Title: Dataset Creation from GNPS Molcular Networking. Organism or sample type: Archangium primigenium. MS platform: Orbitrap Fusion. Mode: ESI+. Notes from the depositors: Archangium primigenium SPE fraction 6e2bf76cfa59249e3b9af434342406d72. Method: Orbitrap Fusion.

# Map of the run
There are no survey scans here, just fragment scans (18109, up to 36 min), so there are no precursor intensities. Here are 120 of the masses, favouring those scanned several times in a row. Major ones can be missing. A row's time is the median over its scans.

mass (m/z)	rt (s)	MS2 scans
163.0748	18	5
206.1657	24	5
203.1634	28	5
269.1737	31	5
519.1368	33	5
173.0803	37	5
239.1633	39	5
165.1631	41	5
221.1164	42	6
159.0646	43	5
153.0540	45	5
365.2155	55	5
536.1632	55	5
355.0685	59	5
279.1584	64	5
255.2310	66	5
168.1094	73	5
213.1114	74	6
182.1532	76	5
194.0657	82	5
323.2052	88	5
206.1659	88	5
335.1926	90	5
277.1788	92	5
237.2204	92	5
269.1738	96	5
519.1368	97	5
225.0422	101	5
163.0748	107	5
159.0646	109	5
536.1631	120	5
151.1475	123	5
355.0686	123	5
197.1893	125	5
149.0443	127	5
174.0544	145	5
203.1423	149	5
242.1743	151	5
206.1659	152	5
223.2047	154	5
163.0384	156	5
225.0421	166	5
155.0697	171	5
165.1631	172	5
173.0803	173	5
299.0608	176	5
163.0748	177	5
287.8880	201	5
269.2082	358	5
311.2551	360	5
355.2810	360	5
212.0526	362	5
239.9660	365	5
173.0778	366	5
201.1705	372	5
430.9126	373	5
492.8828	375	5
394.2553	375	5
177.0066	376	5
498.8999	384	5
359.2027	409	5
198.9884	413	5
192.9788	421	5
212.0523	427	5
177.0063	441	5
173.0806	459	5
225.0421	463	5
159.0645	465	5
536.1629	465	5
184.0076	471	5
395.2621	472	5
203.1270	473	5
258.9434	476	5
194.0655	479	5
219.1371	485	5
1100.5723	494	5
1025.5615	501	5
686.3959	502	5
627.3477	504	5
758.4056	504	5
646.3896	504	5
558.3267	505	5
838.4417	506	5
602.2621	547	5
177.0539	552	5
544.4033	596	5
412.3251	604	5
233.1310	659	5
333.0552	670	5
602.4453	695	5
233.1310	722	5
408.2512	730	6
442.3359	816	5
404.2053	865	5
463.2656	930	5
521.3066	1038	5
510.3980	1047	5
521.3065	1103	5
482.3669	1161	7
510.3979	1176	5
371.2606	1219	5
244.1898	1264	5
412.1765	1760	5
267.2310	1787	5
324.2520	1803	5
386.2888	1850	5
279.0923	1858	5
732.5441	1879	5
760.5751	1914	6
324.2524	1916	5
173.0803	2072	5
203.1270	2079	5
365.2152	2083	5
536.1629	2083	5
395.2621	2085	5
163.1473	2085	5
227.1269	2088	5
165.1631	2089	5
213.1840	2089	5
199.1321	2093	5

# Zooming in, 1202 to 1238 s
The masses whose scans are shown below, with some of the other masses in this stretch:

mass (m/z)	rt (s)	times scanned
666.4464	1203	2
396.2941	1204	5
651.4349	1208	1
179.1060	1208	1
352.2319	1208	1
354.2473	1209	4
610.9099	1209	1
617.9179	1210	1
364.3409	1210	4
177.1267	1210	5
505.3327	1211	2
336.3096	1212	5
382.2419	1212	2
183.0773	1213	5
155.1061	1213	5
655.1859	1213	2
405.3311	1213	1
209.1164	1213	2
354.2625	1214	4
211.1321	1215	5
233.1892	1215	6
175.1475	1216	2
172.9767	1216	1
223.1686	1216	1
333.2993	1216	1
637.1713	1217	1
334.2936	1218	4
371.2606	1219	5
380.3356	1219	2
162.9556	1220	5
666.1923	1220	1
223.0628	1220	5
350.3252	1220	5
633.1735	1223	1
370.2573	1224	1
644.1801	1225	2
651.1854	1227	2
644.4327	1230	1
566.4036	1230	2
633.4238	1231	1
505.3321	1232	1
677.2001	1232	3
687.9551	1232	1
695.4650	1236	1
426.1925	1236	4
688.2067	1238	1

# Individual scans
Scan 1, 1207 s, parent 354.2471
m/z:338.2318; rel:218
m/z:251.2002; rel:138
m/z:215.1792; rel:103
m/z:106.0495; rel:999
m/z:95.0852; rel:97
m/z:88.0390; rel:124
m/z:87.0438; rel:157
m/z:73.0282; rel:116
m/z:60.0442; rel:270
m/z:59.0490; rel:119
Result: Tentative composition C16H36NO7+. A better scan would help confirm this.
Peak assignments:
  m/z 95.0852 C7H11+
  m/z 87.0438 C4H7O2+
  m/z 73.0282 C3H5O2+
  m/z 59.0490 C3H7O+

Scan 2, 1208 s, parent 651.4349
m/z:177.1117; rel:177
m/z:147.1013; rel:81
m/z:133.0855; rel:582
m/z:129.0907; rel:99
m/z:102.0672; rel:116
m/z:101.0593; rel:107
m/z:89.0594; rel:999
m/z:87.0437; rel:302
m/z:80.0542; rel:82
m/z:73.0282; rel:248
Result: Fragments with one fitting formula: 147.1013 C7H15O3+, 129.0907 C7H13O2+, 101.0593 C5H9O2+, 89.0594 C4H9O2+, 87.0437 C4H7O2+, 73.0282 C3H5O2+. Possible markers: 89.0594 (polyethylene glycol unit).

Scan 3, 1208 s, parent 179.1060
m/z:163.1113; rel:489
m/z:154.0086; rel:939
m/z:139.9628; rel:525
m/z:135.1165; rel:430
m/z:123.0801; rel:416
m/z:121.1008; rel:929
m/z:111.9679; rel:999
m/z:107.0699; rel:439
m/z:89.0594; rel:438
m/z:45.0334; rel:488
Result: Likely formula C11H14O2 ([M+H]+, ion C11H15O2+). Some main peaks are unassigned, so the spectrum may be mixed.

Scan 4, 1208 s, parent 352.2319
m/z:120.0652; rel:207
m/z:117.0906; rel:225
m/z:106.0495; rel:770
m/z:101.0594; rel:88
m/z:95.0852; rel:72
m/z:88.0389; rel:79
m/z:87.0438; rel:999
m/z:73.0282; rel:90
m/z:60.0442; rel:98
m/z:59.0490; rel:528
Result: Tentative composition C16H34NO7+.
Peak assignments:
  m/z 120.0652 C4H10NO3+
  m/z 117.0906 C6H13O2+
  m/z 106.0495 C3H8NO3+
  m/z 101.0594 C5H9O2+
  m/z 95.0852 C7H11+
  m/z 88.0389 C3H6NO2+
  m/z 87.0438 C4H7O2+
  m/z 73.0282 C3H5O2+
  m/z 60.0442 C2H6NO+
  m/z 59.0490 C3H7O+

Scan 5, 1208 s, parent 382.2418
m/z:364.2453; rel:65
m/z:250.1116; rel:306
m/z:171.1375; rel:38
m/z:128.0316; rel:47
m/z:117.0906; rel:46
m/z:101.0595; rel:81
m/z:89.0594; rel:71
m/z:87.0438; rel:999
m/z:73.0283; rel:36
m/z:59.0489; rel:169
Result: Fragments with one fitting formula: 101.0595 C5H9O2+, 89.0594 C4H9O2+, 87.0438 C4H7O2+, 59.0489 C3H7O+.

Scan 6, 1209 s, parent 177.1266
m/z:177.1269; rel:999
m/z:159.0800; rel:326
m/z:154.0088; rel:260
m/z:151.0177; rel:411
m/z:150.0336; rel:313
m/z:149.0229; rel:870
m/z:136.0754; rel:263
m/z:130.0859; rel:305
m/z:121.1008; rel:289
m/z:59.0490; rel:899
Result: Likely formula C12H16O ([M+H]+, ion C12H17O+).

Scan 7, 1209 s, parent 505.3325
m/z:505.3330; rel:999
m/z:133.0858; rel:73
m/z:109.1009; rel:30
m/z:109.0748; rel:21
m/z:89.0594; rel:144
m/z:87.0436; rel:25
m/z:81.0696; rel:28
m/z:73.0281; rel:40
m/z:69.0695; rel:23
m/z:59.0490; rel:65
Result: Tentative composition C24H50NaO9+. This ion alone may not settle the call.
Peak assignments:
  m/z 505.3330 C24H50NaO9+ precursor
  m/z 109.1009 C8H13+
  m/z 89.0594 C4H9O2+
  m/z 87.0436 C4H7O2+
  m/z 81.0696 C6H9+
  m/z 73.0281 C3H5O2+
  m/z 69.0695 C5H9+
  m/z 59.0490 C3H7O+

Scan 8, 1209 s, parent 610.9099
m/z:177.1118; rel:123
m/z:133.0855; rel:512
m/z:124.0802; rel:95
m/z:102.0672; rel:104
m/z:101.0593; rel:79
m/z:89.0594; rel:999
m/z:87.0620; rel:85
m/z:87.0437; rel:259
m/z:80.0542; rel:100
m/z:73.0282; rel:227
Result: Fragments with one fitting formula: 101.0593 C5H9O2+, 89.0594 C4H9O2+, 87.0437 C4H7O2+, 73.0282 C3H5O2+. Possible markers: 89.0594 (polyethylene glycol unit).

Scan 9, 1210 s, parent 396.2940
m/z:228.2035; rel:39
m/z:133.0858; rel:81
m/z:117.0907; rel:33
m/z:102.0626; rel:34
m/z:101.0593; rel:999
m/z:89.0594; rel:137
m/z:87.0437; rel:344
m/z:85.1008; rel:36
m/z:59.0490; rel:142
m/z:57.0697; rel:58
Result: Likely formula C19H38O7 ([M+NH4]+, ion C19H42NO7+).
Peak assignments:
  m/z 101.0593 C5H9O2+
  m/z 89.0594 C4H9O2+
  m/z 87.0437 C4H7O2+
  m/z 59.0490 C3H7O+
  m/z 57.0697 C4H9+

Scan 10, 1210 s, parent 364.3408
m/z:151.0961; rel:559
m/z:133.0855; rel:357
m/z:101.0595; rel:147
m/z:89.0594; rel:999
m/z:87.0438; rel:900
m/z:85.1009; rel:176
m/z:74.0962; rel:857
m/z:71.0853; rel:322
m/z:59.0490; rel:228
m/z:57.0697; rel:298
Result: Tentative composition C20H46NO4+.
Peak assignments:
  m/z 151.0961 C6H15O4+
  m/z 101.0595 C5H9O2+
  m/z 87.0438 C4H7O2+
  m/z 85.1009 C6H13+
  m/z 71.0853 C5H11+
  m/z 59.0490 C3H7O+
  m/z 57.0697 C4H9+

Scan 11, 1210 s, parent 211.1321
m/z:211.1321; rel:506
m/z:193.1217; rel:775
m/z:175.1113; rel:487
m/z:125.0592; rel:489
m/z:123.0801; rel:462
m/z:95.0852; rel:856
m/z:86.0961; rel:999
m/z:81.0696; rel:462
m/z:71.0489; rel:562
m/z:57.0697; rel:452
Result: Losses from the precursor: H2O to 193.1217, 2 H2O to 175.1113. Fragments with one fitting formula: 125.0592 C7H9O2+, 123.0801 C8H11O+, 95.0852 C7H11+, 86.0961 C5H12N+, 81.0696 C6H9+, 71.0489 C4H7O+, 57.0697 C4H9+. Possible markers: 86.0961 (leucine or isoleucine immonium).

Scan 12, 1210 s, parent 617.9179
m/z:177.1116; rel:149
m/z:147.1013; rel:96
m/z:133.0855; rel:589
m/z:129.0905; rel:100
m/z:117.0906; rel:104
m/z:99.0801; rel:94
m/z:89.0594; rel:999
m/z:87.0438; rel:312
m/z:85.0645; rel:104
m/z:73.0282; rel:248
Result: Fragments with one fitting formula: 147.1013 C7H15O3+, 129.0905 C7H13O2+, 117.0906 C6H13O2+, 99.0801 C6H11O+, 89.0594 C4H9O2+, 87.0438 C4H7O2+, 85.0645 C5H9O+, 73.0282 C3H5O2+. Possible markers: 89.0594 (polyethylene glycol unit).

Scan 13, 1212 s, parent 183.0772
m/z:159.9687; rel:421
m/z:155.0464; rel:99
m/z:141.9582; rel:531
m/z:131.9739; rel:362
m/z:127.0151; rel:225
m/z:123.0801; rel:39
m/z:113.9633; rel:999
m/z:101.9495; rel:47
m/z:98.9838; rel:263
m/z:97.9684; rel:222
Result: Tentative composition C6H16O4P+. Some main peaks are unassigned, so the spectrum may be mixed.

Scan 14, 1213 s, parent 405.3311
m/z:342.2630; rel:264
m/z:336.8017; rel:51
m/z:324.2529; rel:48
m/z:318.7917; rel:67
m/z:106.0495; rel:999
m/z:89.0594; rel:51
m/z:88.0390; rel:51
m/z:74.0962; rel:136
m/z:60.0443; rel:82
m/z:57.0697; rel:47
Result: Likely formula C21H41NO5 ([M+NH4]+, ion C21H45N2O5+).
Structure candidates for C21H41NO5 [M+NH4]+, most likely first:
  0.22 CCCCCCCCCCCCCCCC(O)CC(=O)NC(CO)C(=O)O (in silico)
  0.78 something else
Peak assignments:
  m/z 342.2630 C19H36NO4+
  m/z 324.2529 C19H34NO3+
  m/z 106.0495 C3H8NO3+
  m/z 88.0390 C3H6NO2+
  m/z 74.0962 C4H12N+
  m/z 60.0443 C2H6NO+
  m/z 57.0697 C4H9+

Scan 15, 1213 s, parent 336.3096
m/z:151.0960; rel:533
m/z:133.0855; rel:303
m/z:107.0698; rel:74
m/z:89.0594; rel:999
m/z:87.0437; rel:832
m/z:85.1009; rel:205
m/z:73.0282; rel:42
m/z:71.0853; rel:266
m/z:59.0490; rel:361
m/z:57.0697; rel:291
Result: [M+NH4]+ of C18H38O4; a weak lead is Triethylene Glycol Monododecyl Ether, CCCCCCCCCCCCOCCOCCOCCO or something close to it.
Peak assignments:
  m/z 151.0960 C6H15O4+
  m/z 107.0698 C4H11O3+
  m/z 87.0437 C4H7O2+
  m/z 85.1009 C6H13+
  m/z 73.0282 C3H5O2+
  m/z 71.0853 C5H11+
  m/z 59.0490 C3H7O+
  m/z 57.0697 C4H9+

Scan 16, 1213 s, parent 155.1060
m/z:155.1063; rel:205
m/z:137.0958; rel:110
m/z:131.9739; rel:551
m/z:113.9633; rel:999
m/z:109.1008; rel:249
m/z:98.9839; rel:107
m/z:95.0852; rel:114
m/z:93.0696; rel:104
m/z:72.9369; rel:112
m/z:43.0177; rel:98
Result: Likely formula C9H14O2 ([M+H]+, ion C9H15O2+). Some main peaks are unassigned, so the spectrum may be mixed.

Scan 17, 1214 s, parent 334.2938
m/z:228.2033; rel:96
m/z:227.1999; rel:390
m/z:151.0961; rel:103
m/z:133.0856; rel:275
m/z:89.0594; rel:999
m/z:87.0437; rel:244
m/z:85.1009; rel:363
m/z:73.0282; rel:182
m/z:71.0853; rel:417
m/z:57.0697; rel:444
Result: Tentative composition C18H40NO4+.
Structure candidates for C18H36O4 [M+NH4]+, most likely first:
  0.25 2-[2-(2-dodec-1-enoxyethoxy)ethoxy]ethanol, CCCCCCCCCCC=COCCOCCOCCO
  0.75 something else
Peak assignments:
  m/z 151.0961 C6H15O4+
  m/z 87.0437 C4H7O2+
  m/z 85.1009 C6H13+
  m/z 73.0282 C3H5O2+
  m/z 71.0853 C5H11+
  m/z 57.0697 C4H9+

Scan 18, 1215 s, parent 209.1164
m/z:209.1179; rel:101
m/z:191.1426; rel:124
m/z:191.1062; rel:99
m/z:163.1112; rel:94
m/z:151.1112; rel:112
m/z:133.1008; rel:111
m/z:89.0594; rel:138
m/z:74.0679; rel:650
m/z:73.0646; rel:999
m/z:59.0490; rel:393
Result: Likely formula C12H16O3 ([M+H]+, ion C12H17O3+).
Peak assignments:
  m/z 209.1179 C12H17O3+ precursor
  m/z 191.1062 C12H15O2+
  m/z 163.1112 C11H15O+
  m/z 151.1112 C10H15O+
  m/z 73.0646 C4H9O+
  m/z 59.0490 C3H7O+

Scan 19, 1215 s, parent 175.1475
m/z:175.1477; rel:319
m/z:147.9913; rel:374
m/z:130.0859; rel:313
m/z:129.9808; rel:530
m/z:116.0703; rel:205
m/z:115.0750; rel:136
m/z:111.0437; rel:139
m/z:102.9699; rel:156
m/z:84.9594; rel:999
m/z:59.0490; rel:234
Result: Tentative composition C13H19+. The call may need more than this one scan. Some main peaks are unassigned, so the spectrum may be mixed.

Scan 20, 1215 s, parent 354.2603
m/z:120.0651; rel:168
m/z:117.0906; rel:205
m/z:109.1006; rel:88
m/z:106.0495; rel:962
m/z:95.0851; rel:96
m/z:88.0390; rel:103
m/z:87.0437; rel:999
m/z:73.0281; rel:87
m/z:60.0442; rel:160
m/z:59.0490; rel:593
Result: Fragments with one fitting formula: 120.0651 C4H10NO3+, 117.0906 C6H13O2+, 109.1006 C8H13+, 106.0495 C3H8NO3+, 95.0851 C7H11+, 88.0390 C3H6NO2+, 87.0437 C4H7O2+, 73.0281 C3H5O2+, 60.0442 C2H6NO+, 59.0490 C3H7O+. Ranked ion formulas (unconfirmed): C18H37NNaO4+ 0.19.

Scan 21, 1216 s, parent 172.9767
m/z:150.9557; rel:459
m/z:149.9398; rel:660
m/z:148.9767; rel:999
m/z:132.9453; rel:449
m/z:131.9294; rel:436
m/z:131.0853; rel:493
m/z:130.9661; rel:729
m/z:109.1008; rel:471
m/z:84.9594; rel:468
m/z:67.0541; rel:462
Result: Losses from the precursor: C2H2O to 130.9661.

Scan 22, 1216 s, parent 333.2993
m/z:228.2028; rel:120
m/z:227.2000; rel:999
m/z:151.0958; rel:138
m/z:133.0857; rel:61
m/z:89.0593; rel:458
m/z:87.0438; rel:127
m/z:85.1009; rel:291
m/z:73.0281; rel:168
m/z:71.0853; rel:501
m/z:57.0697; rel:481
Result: Ion formula C19H41O4+; adduct and structure open.
Peak assignments:
  m/z 151.0958 C6H15O4+
  m/z 87.0438 C4H7O2+
  m/z 85.1009 C6H13+
  m/z 73.0281 C3H5O2+
  m/z 71.0853 C5H11+
  m/z 57.0697 C4H9+

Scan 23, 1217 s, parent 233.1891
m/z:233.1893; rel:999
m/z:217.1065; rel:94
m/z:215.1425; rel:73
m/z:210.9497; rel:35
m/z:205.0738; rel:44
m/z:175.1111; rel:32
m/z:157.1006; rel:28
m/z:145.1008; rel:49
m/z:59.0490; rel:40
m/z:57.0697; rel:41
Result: Tentative composition C16H25O+. A better scan would help confirm this.
Peak assignments:
  m/z 233.1893 C16H25O+ precursor
  m/z 175.1111 C12H15O+
  m/z 145.1008 C11H13+
  m/z 59.0490 C3H7O+
  m/z 57.0697 C4H9+

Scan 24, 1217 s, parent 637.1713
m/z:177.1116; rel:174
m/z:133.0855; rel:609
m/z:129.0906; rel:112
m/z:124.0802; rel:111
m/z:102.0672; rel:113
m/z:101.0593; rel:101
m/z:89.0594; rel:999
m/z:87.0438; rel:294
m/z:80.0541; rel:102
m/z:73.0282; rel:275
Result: Ranked ion formulas (unconfirmed): C27H34NaO16+ 0.50. The first would be C27H34O16 as [M+Na]+. Assuming C27H34NaO16+: fragment formulas: 177.1116 C8H17O4+, 129.0906 C7H13O2+, 101.0593 C5H9O2+, 89.0594 C4H9O2+, 87.0438 C4H7O2+, 73.0282 C3H5O2+.

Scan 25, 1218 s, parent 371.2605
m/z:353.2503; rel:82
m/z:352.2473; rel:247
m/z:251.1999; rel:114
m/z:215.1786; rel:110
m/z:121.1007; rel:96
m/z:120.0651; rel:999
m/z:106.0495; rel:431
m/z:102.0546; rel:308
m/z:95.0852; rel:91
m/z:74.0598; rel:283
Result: Fragments with one fitting formula: 121.1007 C9H13+, 120.0651 C4H10NO3+, 106.0495 C3H8NO3+, 102.0546 C4H8NO2+, 95.0852 C7H11+, 74.0598 C3H8NO+.

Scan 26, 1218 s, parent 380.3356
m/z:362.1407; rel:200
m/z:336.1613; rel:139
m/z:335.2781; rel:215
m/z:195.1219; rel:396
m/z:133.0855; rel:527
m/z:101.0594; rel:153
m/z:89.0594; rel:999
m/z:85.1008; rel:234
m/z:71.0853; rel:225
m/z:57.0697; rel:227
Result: Likely 3,6,9,12-Tetraoxatetracosan-1-ol, CCCCCCCCCCCCOCCOCCOCCOCCO or a close isomer (C20H42O5, [M+NH4]+).
Peak assignments:
  m/z 335.2781 C18H39O5+
  m/z 195.1219 C8H19O5+
  m/z 101.0594 C5H9O2+
  m/z 85.1008 C6H13+
  m/z 71.0853 C5H11+
  m/z 57.0697 C4H9+

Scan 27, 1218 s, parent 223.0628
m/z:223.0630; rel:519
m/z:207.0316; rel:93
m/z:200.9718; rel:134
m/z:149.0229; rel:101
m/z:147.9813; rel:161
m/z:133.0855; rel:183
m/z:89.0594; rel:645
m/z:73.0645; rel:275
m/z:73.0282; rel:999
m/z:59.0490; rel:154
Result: Fragments with one fitting formula: 89.0594 C4H9O2+, 73.0645 C4H9O+, 73.0282 C3H5O2+, 59.0490 C3H7O+. Possible markers: 89.0594 (polyethylene glycol unit).

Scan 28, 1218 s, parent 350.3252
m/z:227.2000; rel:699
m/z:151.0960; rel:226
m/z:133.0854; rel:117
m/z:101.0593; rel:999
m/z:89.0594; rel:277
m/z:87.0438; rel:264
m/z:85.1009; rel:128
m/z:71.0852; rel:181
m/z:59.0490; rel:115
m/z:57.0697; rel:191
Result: Likely formula C19H40O4 ([M+NH4]+, ion C19H44NO4+).
Structure candidates for C19H40O4 [M+NH4]+, most likely first:
  0.45 2-[2-(2-tridecoxyethoxy)ethoxy]ethanol, CCCCCCCCCCCCCOCCOCCOCCO
  0.05 2-[2-[2-(11-methyldodecoxy)ethoxy]ethoxy]ethanol, CC(C)CCCCCCCCCCOCCOCCOCCO
  0.50 something else
Peak assignments:
  m/z 151.0960 C6H15O4+
  m/z 101.0593 C5H9O2+
  m/z 87.0438 C4H7O2+
  m/z 85.1009 C6H13+
  m/z 71.0852 C5H11+
  m/z 59.0490 C3H7O+
  m/z 57.0697 C4H9+

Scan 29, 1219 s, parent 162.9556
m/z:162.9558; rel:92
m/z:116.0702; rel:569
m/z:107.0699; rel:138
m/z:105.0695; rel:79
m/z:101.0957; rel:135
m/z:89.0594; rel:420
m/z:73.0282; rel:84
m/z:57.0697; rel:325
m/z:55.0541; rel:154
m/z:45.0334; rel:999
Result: Not annotated.

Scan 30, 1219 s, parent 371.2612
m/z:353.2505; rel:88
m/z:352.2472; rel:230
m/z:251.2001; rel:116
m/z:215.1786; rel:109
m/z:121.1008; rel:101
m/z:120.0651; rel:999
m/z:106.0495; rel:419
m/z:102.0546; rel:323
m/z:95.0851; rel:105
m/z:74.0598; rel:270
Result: Likely formula C20H35NO5 ([M+H]+, ion C20H36NO5+). Likely class: Carboxylic acids and derivatives. What was isolated is the M+1 isotope of that ion.

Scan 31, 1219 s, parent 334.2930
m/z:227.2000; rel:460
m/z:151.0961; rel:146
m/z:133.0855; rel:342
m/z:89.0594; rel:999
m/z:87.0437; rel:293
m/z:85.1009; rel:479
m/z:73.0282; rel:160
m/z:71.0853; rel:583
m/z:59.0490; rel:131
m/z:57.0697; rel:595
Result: Tentative composition C18H40NO4+.
Structure candidates for C18H36O4 [M+NH4]+, most likely first:
  0.25 2-[2-(2-dodec-1-enoxyethoxy)ethoxy]ethanol, CCCCCCCCCCC=COCCOCCOCCO
  0.75 something else
Peak assignments:
  m/z 151.0961 C6H15O4+
  m/z 87.0437 C4H7O2+
  m/z 85.1009 C6H13+
  m/z 73.0282 C3H5O2+
  m/z 71.0853 C5H11+
  m/z 59.0490 C3H7O+
  m/z 57.0697 C4H9+

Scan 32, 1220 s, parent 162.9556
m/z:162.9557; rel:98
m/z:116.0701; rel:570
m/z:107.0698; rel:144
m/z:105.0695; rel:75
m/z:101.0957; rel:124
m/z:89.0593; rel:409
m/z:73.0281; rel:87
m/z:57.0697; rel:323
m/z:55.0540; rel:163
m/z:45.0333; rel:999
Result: Unassigned.

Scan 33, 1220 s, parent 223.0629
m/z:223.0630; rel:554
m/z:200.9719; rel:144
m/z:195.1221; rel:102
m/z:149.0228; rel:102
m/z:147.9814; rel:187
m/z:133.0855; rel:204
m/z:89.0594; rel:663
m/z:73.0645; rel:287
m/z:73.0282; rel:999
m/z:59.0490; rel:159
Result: Fragments with one fitting formula: 89.0594 C4H9O2+, 73.0645 C4H9O+, 73.0282 C3H5O2+, 59.0490 C3H7O+. Possible markers: 89.0594 (polyethylene glycol unit).

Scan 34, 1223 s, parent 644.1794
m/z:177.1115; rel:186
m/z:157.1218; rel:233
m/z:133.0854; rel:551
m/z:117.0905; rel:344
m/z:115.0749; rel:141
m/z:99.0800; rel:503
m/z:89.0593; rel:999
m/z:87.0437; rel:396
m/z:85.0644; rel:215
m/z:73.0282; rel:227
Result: Best formula C27H30O17 as [M+NH4]+; not identified further.
Peak assignments:
  m/z 177.1115 C8H17O4+
  m/z 157.1218 C9H17O2+
  m/z 117.0905 C6H13O2+
  m/z 115.0749 C6H11O2+
  m/z 99.0800 C6H11O+
  m/z 89.0593 C4H9O2+
  m/z 87.0437 C4H7O2+
  m/z 85.0644 C5H9O+
  m/z 73.0282 C3H5O2+

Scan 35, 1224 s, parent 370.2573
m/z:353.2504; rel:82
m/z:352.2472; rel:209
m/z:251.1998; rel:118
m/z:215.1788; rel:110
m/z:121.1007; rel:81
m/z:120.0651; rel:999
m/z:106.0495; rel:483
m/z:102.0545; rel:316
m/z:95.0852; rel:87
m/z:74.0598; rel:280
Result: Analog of FA 14:1 amide of threonine; mass difference +42.0106, +C2H2O. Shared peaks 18, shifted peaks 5. Likely C20H35NO5, observed as [M+H]+. Treat the relationship as a lead only.
Peak assignments:
  m/z 352.2472 C20H34NO4+
  m/z 251.1998 C16H27O2+
  m/z 121.1007 C9H13+
  m/z 120.0651 C4H10NO3+
  m/z 106.0495 C3H8NO3+
  m/z 102.0545 C4H8NO2+
  m/z 95.0852 C7H11+
  m/z 74.0598 C3H8NO+

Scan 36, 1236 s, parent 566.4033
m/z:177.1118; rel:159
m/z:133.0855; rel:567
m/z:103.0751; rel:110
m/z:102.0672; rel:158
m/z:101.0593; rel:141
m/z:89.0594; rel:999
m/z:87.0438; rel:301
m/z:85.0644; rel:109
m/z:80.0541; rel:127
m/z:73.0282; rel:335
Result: Ranked ion formulas (unconfirmed): C32H56NO7+ 0.61. Assuming C32H56NO7+: assigned ions: 103.0751 C5H11O2+, 101.0593 C5H9O2+, 87.0438 C4H7O2+, 85.0644 C5H9O+, 73.0282 C3H5O2+.

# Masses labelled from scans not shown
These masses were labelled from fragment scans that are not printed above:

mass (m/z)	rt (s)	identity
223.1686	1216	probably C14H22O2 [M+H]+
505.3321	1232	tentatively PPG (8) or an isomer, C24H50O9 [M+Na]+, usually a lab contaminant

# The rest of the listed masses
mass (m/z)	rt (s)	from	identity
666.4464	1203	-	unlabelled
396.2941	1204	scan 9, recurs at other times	probably C19H38O7 [M+NH4]+ (perhaps background, or a peak's tail)
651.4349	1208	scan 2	unlabelled
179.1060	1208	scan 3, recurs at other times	probably C11H14O2 [M+H]+ (the spectrum may be mixed) (perhaps background, or a peak's tail)
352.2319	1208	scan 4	tentatively C16H34NO7+
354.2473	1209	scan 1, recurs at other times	tentatively C16H36NO7+ (perhaps background, or a peak's tail)
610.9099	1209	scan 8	unlabelled
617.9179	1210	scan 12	unlabelled
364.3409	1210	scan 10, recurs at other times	tentatively C20H46NO4+ (perhaps background, or a peak's tail)
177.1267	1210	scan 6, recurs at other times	probably C12H16O [M+H]+ (perhaps background, or a peak's tail)
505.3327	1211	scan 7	tentatively C24H50NaO9+
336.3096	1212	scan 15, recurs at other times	tentatively Triethylene Glycol Monododecyl Ether or an isomer, C18H38O4 [M+NH4]+, usually a lab contaminant (perhaps background, or a peak's tail)
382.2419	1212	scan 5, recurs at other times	unlabelled (perhaps background, or a peak's tail)
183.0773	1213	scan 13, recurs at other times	tentatively C6H16O4P+ (the spectrum may be mixed) (perhaps background, or a peak's tail)
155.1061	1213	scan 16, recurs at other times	probably C9H14O2 [M+H]+ (the spectrum may be mixed) (perhaps background, or a peak's tail)
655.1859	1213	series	probably an ethoxylated polymer, one of a series 44.026 Da apart in neutral mass
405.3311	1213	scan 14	probably C21H41NO5 [M+NH4]+
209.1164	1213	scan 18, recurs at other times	probably C12H16O3 [M+H]+ (perhaps background, or a peak's tail)
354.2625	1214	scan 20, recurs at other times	unlabelled (perhaps background, or a peak's tail)
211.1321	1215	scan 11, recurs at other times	unlabelled (perhaps background, or a peak's tail)
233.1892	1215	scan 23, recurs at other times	tentatively C16H25O+ (perhaps background, or a peak's tail)
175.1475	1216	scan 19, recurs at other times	tentatively C13H19+ (the spectrum may be mixed) (perhaps background, or a peak's tail)
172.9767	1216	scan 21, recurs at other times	unlabelled (perhaps background, or a peak's tail)
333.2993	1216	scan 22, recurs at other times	C19H41O4+ (perhaps background, or a peak's tail)
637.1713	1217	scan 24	unlabelled
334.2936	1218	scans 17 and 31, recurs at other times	tentatively C18H40NO4+ (perhaps background, or a peak's tail)
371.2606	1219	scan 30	perhaps an isotope peak of C20H36NO5+
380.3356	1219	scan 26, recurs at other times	likely 3,6,9,12-Tetraoxatetracosan-1-ol or an isomer, C20H42O5 [M+NH4]+, usually a lab contaminant (perhaps background, or a peak's tail)
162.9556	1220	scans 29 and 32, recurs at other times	unlabelled (perhaps background, or a peak's tail)
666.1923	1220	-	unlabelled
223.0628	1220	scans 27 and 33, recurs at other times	unlabelled (perhaps background, or a peak's tail)
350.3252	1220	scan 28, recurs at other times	probably C19H40O4 [M+NH4]+ (perhaps background, or a peak's tail)
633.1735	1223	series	probably an ethoxylated polymer, one of a series 44.026 Da apart in neutral mass
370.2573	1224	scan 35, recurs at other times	probably C20H35NO5 [M+H]+ (perhaps background, or a peak's tail)
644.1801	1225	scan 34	probably C27H30O17 [M+NH4]+
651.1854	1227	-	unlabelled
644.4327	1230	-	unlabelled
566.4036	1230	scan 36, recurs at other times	unlabelled (perhaps background, or a peak's tail)
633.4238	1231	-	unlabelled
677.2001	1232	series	probably an ethoxylated polymer, one of a series 44.026 Da apart in neutral mass
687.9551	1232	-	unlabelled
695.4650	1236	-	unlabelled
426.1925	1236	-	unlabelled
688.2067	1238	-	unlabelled